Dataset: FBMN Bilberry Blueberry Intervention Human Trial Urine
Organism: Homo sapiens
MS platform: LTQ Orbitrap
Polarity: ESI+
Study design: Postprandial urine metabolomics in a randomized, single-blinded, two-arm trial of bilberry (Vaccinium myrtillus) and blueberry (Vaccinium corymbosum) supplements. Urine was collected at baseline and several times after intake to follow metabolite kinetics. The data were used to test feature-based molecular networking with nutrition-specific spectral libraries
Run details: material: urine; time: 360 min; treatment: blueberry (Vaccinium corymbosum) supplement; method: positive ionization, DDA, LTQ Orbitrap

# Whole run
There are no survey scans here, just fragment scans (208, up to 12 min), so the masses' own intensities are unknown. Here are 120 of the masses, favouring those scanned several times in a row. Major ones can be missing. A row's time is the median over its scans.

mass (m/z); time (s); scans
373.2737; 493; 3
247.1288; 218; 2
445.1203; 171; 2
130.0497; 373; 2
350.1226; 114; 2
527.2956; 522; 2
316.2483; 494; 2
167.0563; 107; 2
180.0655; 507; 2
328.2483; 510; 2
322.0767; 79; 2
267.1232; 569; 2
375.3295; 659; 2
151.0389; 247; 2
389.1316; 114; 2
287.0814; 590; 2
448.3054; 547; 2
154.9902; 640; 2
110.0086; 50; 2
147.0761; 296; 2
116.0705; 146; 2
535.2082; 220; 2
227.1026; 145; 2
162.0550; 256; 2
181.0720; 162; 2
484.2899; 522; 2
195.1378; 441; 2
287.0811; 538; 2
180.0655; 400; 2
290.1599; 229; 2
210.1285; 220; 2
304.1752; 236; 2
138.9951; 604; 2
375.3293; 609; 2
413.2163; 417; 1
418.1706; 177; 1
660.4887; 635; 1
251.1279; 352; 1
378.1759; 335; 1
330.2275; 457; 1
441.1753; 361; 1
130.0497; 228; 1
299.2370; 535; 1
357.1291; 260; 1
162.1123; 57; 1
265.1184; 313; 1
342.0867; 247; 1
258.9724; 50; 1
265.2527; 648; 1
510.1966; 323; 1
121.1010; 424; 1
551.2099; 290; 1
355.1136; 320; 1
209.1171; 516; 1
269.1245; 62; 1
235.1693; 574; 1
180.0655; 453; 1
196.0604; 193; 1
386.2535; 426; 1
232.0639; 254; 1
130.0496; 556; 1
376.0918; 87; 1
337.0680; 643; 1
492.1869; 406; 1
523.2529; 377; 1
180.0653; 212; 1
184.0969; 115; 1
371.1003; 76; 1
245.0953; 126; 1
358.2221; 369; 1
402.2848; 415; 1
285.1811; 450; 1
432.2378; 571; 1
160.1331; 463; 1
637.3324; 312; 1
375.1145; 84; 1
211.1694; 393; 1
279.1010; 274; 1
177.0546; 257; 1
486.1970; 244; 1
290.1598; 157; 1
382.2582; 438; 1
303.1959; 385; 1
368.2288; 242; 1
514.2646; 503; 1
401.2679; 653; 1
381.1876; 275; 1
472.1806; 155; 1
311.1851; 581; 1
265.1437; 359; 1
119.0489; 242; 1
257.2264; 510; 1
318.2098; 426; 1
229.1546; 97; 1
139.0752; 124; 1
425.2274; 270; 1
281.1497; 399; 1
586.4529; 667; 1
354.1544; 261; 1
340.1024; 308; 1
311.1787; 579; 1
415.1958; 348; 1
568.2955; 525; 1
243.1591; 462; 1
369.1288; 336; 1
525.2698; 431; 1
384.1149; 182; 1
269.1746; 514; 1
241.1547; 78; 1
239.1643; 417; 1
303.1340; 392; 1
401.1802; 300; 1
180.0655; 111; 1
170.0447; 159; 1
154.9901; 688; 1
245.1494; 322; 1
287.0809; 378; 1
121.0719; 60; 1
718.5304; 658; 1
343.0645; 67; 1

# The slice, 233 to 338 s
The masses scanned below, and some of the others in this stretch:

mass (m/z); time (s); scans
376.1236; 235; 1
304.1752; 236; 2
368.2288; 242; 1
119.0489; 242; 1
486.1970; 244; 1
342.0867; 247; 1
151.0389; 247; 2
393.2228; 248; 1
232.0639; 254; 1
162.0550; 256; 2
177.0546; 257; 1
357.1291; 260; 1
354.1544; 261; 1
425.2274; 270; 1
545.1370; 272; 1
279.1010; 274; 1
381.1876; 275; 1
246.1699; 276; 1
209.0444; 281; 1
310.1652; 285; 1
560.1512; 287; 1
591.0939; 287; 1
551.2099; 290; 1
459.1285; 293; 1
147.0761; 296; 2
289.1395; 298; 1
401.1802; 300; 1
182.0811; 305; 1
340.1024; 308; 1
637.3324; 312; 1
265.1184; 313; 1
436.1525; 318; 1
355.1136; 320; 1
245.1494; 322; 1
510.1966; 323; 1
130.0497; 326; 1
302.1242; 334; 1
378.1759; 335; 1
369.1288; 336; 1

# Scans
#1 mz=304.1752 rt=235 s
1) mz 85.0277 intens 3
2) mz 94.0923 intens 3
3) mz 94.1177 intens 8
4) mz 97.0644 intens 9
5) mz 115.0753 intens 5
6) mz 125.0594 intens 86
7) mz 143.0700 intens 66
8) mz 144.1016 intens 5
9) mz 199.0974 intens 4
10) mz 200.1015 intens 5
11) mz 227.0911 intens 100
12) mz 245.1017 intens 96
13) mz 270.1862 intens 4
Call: The ion is C14H26NO6+.
Fragment ions: 97.0644: C6H9O+; 115.0753: C6H11O2+; 125.0594: C7H9O2+; 143.0700: C7H11O3+; 144.1016: C7H14NO2+; 227.0911: C11H15O5+; 245.1017: C11H17O6+

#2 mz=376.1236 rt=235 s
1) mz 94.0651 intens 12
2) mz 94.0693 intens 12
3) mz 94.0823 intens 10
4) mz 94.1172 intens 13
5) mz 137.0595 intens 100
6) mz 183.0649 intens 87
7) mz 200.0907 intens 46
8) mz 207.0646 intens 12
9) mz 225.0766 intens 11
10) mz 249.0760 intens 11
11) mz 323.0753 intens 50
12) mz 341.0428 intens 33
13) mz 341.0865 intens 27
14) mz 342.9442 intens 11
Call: The ion is C15H22NO10+. Likely class: Organooxygen compounds.
Fragment ions: 137.0595: C8H9O2+; 183.0649: C9H11O4+; 200.0907: C9H14NO4+; 207.0646: C11H11O4+; 249.0760: C13H13O5+; 323.0753: C15H15O8+; 341.0865: C15H17O9+

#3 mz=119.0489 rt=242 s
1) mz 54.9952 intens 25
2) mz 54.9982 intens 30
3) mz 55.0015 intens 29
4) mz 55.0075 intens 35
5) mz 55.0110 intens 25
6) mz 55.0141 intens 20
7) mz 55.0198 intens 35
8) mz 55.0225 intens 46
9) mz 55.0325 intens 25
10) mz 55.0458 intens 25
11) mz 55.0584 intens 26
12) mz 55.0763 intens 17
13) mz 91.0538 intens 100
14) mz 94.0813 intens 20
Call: Tentative composition C8H7O+. Much of the strong signal is not assigned to this ion.

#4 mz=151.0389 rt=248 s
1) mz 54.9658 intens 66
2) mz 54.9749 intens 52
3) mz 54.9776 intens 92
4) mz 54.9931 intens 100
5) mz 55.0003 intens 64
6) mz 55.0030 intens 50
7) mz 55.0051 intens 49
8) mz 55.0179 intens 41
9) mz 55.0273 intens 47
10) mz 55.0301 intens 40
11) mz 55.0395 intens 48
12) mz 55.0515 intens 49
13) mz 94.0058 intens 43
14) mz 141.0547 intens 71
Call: Tentative composition C8H7O3+. Much of the strong signal is not assigned to this ion.

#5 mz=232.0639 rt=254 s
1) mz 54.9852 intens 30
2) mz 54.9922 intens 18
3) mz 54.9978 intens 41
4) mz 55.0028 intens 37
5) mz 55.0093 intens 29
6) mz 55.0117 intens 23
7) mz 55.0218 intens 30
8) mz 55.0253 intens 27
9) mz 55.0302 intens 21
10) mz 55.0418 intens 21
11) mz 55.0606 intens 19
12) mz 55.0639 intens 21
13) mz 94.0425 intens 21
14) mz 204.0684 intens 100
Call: Losses from the precursor: CO to 204.0684.

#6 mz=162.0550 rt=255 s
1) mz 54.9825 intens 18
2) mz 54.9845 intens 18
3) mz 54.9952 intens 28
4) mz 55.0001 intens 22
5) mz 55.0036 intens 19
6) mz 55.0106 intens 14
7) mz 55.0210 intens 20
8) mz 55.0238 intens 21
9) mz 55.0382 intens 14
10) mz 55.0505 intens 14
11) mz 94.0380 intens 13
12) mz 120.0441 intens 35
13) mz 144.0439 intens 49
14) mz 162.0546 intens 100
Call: Ion C9H8NO2+, likely [M+H]+ of C9H7NO2; structure open. Much of the strong signal is not assigned to this ion.

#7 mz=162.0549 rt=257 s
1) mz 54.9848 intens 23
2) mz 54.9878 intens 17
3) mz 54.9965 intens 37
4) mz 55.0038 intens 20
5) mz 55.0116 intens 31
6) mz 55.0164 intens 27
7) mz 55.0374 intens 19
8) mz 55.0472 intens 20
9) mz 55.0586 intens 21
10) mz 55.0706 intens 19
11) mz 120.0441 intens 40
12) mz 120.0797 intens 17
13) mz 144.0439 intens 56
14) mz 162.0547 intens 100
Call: Ion C9H8NO2+, likely [M+H]+ of C9H7NO2; structure open. Much of the strong signal is not assigned to this ion.

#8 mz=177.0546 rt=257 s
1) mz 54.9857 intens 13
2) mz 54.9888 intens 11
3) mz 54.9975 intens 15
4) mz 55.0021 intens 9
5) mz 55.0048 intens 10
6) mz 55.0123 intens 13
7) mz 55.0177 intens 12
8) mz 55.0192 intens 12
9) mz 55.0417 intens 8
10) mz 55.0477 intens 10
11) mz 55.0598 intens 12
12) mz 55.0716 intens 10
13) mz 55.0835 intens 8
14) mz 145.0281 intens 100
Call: Ion C10H9O3+, likely [M+H]+ of C10H8O3; structure open.
Fragment ions: 55.0177: C3H3O+; 145.0281: C9H5O2+

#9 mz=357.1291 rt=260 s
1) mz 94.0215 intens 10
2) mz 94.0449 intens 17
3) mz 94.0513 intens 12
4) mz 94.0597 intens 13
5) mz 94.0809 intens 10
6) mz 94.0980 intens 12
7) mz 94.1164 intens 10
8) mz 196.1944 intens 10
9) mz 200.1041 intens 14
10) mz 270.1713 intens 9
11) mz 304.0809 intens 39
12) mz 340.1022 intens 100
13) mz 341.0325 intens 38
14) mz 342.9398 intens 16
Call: Tentative composition C15H21N2O8+.
Fragment ions: 304.0809: C15H14NO6+; 340.1022: C15H18NO8+
Possible structures for C15H17NO8 [M+NH4]+ (probability): O=C1NC2C(O)C(O)C(O)C(CO)C2c2cc3c(c(O)c21)OCO3: 0.10; not listed: 0.90

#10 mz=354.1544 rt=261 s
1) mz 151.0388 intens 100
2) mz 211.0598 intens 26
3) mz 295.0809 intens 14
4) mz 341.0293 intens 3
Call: The ion is C17H24NO7+.
Fragment ions: 151.0388: C8H7O3+; 211.0598: C10H11O5+; 295.0809: C14H15O7+

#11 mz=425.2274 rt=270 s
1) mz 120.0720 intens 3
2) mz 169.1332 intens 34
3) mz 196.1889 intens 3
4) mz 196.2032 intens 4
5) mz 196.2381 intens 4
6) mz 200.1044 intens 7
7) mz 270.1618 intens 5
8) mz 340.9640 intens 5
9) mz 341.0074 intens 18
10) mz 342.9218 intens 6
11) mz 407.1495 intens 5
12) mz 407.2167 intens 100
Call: Tentative composition C21H33N2O7+.
Fragment ions: 169.1332: C9H17N2O+; 407.2167: C21H31N2O6+

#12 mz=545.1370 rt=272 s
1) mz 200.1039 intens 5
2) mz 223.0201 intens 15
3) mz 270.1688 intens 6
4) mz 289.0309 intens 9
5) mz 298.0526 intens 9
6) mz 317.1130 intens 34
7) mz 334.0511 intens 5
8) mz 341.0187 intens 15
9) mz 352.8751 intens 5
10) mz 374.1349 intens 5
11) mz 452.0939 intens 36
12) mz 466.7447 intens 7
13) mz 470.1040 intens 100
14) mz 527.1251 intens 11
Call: Ion C21H29N4O9S2+, likely [M+H]+ of C21H28N4O9S2; structure open. Likely class: Carboxylic acids and derivatives.
Fragment ions: 270.1688: C14H24NO4+; 334.0511: C11H16N3O5S2+; 341.0187: C11H9N4O7S+; 452.0939: C19H22N3O6S2+; 470.1040: C19H24N3O7S2+; 527.1251: C21H27N4O8S2+
Possible structures for C21H28N4O9S2 [M+H]+ (probability): NC(CSSCC(NC(=O)CCC(NC(=O)Cc1ccccc1)C(=O)O)C(=O)NCC(=O)O)C(=O)O (in silico): 0.17; not listed: 0.83

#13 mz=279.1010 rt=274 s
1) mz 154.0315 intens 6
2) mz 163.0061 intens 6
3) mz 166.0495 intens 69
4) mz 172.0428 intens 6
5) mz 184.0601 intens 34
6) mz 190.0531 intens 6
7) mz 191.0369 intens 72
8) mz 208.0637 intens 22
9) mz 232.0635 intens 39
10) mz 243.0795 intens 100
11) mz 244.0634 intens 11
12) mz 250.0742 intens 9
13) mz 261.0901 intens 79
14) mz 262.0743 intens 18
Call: Ion C10H19N2O5S+, likely [M+H]+ of C10H18N2O5S; structure open.
Fragment ions: 154.0315: C7H8NOS+; 163.0061: C5H7O4S+; 166.0495: C8H8NO3+; 172.0428: C7H10NO2S+; 184.0601: C8H10NO4+; 190.0531: C7H12NO3S+; 191.0369: C7H11O4S+; 208.0637: C7H14NO4S+; 232.0635: C9H14NO4S+; 243.0795: C10H15N2O3S+; 244.0634: C10H14NO4S+; 250.0742: C9H16NO5S+; 261.0901: C10H17N2O4S+; 262.0743: C10H16NO5S+

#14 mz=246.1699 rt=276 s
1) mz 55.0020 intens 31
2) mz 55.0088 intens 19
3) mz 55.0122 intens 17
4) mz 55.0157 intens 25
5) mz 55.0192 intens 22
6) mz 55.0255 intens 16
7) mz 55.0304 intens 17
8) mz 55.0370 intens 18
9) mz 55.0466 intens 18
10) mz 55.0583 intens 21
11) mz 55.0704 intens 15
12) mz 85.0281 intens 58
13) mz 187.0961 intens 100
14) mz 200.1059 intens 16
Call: The ion is C12H24NO4+. Much of the strong signal is not assigned to this ion.

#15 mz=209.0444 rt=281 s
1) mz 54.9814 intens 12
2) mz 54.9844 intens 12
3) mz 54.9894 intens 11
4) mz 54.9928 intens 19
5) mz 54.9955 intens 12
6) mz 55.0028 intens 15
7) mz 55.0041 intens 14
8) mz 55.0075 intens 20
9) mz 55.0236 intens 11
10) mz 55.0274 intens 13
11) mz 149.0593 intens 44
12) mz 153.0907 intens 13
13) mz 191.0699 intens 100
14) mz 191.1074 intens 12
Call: No confident match or formula.

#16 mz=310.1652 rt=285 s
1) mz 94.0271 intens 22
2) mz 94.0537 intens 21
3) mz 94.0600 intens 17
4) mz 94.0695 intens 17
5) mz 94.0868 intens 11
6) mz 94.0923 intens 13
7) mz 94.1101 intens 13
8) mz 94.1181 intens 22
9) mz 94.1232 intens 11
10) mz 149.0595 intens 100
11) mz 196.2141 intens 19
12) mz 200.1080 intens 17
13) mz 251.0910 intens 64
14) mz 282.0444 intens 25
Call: Tentative composition C16H24NO5+. A better scan would help confirm this.

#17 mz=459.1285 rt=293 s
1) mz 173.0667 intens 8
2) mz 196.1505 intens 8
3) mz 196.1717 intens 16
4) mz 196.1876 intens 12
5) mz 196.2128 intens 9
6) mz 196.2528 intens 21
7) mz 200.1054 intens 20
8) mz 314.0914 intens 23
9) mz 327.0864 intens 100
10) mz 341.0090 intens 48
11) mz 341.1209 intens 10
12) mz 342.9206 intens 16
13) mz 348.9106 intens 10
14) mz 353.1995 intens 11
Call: Tentative composition C23H23O10+.

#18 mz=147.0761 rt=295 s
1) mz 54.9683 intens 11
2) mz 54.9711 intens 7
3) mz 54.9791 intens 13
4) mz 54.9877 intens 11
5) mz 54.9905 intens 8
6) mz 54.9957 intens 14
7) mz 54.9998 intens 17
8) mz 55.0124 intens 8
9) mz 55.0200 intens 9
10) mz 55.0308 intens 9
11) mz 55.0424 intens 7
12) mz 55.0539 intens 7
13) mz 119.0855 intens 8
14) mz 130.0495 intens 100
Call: Tentative composition C5H11N2O3+.
Fragment ions: 55.0539: C4H7+; 130.0495: C5H8NO3+

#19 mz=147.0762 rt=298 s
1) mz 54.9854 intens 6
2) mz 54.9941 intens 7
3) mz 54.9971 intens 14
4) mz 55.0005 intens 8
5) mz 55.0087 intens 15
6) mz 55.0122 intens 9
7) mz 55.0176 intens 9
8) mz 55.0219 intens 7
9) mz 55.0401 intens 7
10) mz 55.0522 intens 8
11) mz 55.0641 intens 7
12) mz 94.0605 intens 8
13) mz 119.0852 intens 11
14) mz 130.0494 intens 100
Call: Ion C5H11N2O3+, likely [M+H]+ of C5H10N2O3; structure open.
Fragment ions: 55.0176: C3H3O+; 130.0494: C5H8NO3+
Possible structures for C5H10N2O3 [M+H]+ (probability): Glutamine, NC(=O)CCC(N)C(=O)O: 0.11; not listed: 0.89

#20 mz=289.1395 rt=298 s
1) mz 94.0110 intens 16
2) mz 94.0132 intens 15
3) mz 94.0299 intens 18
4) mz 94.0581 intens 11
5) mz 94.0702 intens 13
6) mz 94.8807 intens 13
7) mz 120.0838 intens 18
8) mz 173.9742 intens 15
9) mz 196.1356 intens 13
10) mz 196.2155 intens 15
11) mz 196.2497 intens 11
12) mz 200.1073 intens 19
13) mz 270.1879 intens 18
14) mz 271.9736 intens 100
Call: Tentative composition C12H21N2O6+. A better scan would help confirm this. Much of the strong signal is not assigned to this ion.

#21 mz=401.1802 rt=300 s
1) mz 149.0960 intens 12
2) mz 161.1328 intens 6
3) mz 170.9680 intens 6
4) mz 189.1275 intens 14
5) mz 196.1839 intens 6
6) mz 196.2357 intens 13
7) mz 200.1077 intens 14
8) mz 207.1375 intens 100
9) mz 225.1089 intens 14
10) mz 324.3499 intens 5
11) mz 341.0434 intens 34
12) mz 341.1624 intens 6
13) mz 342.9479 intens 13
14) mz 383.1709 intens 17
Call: Ion C19H29O9+, likely [M+H]+ of C19H28O9; structure open.
Fragment ions: 149.0960: C10H13O+; 161.1328: C12H17+; 189.1275: C13H17O+; 207.1375: C13H19O2+

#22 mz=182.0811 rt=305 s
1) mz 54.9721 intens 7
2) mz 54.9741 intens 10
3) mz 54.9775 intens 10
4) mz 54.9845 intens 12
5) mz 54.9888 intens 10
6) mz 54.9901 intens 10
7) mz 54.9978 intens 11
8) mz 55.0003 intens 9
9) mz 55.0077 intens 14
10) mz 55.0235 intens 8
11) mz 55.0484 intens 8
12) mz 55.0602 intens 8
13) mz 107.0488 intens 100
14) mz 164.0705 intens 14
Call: The ion is C9H12NO3+.
Fragment ions: 107.0488: C7H7O+; 164.0705: C9H10NO2+

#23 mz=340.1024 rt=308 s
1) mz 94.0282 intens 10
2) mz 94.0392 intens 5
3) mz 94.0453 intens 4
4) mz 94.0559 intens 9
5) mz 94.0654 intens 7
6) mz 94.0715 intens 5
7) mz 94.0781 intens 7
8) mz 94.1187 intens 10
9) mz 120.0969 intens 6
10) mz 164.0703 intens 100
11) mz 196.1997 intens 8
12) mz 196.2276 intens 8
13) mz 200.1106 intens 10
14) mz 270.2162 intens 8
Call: Tentative composition C15H18NO8+.
Fragment ions: 94.0282: C5H4NO+; 94.0654: C6H8N+; 164.0703: C9H10NO2+

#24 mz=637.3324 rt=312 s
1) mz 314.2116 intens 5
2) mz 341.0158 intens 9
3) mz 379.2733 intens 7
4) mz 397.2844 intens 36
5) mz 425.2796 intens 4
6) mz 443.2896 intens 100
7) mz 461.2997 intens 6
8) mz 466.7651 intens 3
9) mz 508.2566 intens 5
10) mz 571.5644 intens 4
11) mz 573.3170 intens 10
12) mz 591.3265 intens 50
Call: Ranked ion formulas (unconfirmed): C32H49N2O11+ 0.80. Under C32H49N2O11+: assigned product ions: 591.3265 C31H47N2O9+, 573.3170 C31H45N2O8+, 461.2997 C26H41N2O5+, 443.2896 C26H39N2O4+, 425.2796 C26H37N2O3+, 397.2844 C25H37N2O2+, 379.2733 C25H35N2O+, 314.2116 C20H28NO2+. Losses from the precursor: CH2O2 to 591.3265.

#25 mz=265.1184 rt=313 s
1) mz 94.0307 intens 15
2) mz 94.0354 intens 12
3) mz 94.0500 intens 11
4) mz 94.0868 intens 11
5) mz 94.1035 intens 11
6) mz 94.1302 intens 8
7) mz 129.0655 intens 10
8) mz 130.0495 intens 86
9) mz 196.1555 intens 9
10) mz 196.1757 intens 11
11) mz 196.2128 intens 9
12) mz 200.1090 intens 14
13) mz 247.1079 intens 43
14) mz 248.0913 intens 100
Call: Tentative composition C13H17N2O4+. The call may need more than this one scan.
Fragment ions: 94.0500: C2H8NO3+; 129.0655: C5H9N2O2+; 130.0495: C5H8NO3+; 247.1079: C13H15N2O3+; 248.0913: C13H14NO4+
Possible structures for C13H16N2O4 [M+H]+ (probability): Phenylacetylglutamine, NC(=O)CCC(NC(=O)Cc1ccccc1)C(=O)O: 0.37; not listed: 0.63

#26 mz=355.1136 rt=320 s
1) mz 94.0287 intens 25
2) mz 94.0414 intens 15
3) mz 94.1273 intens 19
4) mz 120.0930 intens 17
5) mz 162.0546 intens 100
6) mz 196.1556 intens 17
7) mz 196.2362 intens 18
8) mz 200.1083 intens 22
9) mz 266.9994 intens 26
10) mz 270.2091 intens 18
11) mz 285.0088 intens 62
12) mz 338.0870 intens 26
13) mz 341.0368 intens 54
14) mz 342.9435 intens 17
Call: Losses from the precursor: NH3 to 338.0870.

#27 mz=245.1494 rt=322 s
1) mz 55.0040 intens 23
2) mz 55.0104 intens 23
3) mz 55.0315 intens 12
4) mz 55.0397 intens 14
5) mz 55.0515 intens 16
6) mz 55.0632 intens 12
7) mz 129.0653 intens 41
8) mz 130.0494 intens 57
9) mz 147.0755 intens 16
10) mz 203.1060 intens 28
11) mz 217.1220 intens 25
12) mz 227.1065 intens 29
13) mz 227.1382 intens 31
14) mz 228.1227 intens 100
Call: Ion C11H21N2O4+, likely [M+H]+ of C11H20N2O4; structure open.

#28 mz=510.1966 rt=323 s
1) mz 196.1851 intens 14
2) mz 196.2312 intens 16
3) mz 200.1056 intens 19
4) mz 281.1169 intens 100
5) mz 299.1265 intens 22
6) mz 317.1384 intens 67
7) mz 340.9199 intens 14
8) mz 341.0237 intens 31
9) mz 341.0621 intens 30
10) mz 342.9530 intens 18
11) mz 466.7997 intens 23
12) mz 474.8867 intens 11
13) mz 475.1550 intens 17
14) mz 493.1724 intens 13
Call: Ion C24H32NO11+, likely [M+NH4]+ of C24H28O11; structure open.
Fragment ions: 200.1056: C13H14NO+; 281.1169: C18H17O3+; 299.1265: C18H19O4+; 317.1384: C18H21O5+

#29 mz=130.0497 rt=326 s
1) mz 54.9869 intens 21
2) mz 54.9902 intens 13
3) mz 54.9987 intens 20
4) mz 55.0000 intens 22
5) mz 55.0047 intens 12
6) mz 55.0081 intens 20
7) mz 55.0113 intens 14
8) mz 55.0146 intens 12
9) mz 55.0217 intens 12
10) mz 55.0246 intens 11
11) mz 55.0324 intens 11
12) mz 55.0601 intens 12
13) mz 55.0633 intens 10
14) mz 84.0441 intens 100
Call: Ion C5H8NO3+, likely [M+H]+ of C5H7NO3; structure open. Much of the strong signal is not assigned to this ion.

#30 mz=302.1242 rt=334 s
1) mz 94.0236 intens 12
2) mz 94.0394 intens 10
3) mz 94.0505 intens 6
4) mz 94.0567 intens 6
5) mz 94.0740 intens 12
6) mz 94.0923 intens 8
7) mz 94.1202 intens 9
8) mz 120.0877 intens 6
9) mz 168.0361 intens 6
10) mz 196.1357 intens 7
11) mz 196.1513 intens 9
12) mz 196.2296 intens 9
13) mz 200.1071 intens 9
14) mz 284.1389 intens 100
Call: Tentative composition C13H20NO7+. A better scan would help confirm this. Much of the strong signal is not assigned to this ion.

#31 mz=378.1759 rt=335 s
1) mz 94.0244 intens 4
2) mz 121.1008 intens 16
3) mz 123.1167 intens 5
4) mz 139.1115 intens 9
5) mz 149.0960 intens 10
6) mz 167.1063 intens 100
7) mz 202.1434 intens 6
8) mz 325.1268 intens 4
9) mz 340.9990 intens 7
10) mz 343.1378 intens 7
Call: Ion C16H28NO9+, likely [M+NH4]+ of C16H24O9; structure open.
Fragment ions: 121.1008: C9H13+; 123.1167: C9H15+; 139.1115: C9H15O+; 149.0960: C10H13O+; 167.1063: C10H15O2+; 202.1434: C10H20NO3+; 325.1268: C16H21O7+; 343.1378: C16H23O8+

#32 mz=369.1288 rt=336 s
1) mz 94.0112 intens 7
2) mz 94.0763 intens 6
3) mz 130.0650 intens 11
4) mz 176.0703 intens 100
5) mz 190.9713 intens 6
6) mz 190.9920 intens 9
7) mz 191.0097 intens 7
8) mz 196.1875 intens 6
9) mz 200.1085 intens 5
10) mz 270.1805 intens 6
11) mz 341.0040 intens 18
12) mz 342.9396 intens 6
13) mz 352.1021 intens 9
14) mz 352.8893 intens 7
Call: Tentative composition C16H21N2O8+.
Fragment ions: 130.0650: C9H8N+; 176.0703: C10H10NO2+; 352.1021: C16H18NO8+

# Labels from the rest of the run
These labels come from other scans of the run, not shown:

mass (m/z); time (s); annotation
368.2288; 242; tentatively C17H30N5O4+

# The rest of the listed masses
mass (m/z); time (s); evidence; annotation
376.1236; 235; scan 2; C15H22NO10+
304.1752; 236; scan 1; C14H26NO6+
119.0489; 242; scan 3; tentatively C8H7O+ (the spectrum may be mixed)
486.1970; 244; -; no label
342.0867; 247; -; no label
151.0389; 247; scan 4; tentatively C8H7O3+ (the spectrum may be mixed)
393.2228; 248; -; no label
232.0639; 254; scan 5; no label
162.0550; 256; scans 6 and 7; probably C9H7NO2 [M+H]+ (the spectrum may be mixed)
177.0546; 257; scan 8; probably C10H8O3 [M+H]+
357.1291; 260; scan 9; tentatively C15H21N2O8+
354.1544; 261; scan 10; C17H24NO7+
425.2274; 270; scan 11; tentatively C21H33N2O7+
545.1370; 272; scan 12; probably C21H28N4O9S2 [M+H]+
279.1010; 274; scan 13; probably C10H18N2O5S [M+H]+
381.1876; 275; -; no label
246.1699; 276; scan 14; probably C12H24NO4+ (the spectrum may be mixed)
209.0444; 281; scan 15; no label
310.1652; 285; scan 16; tentatively C16H24NO5+
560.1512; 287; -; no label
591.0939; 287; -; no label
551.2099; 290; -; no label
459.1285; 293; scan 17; tentatively C23H23O10+
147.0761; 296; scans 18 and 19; probably C5H10N2O3 [M+H]+
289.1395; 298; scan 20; tentatively C12H21N2O6+ (the spectrum may be mixed)
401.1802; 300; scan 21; probably C19H28O9 [M+H]+
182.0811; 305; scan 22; C9H12NO3+
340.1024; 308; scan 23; tentatively C15H18NO8+
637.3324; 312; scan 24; no label
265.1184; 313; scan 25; tentatively C13H17N2O4+
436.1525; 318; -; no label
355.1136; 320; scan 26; no label
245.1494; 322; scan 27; probably C11H20N2O4 [M+H]+
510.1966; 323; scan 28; probably C24H28O11 [M+NH4]+
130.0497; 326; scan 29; probably C5H7NO3 [M+H]+ (the spectrum may be mixed)
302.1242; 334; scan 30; tentatively C13H20NO7+ (the spectrum may be mixed)
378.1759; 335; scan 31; probably C16H24O9 [M+NH4]+
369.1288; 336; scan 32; tentatively C16H21N2O8+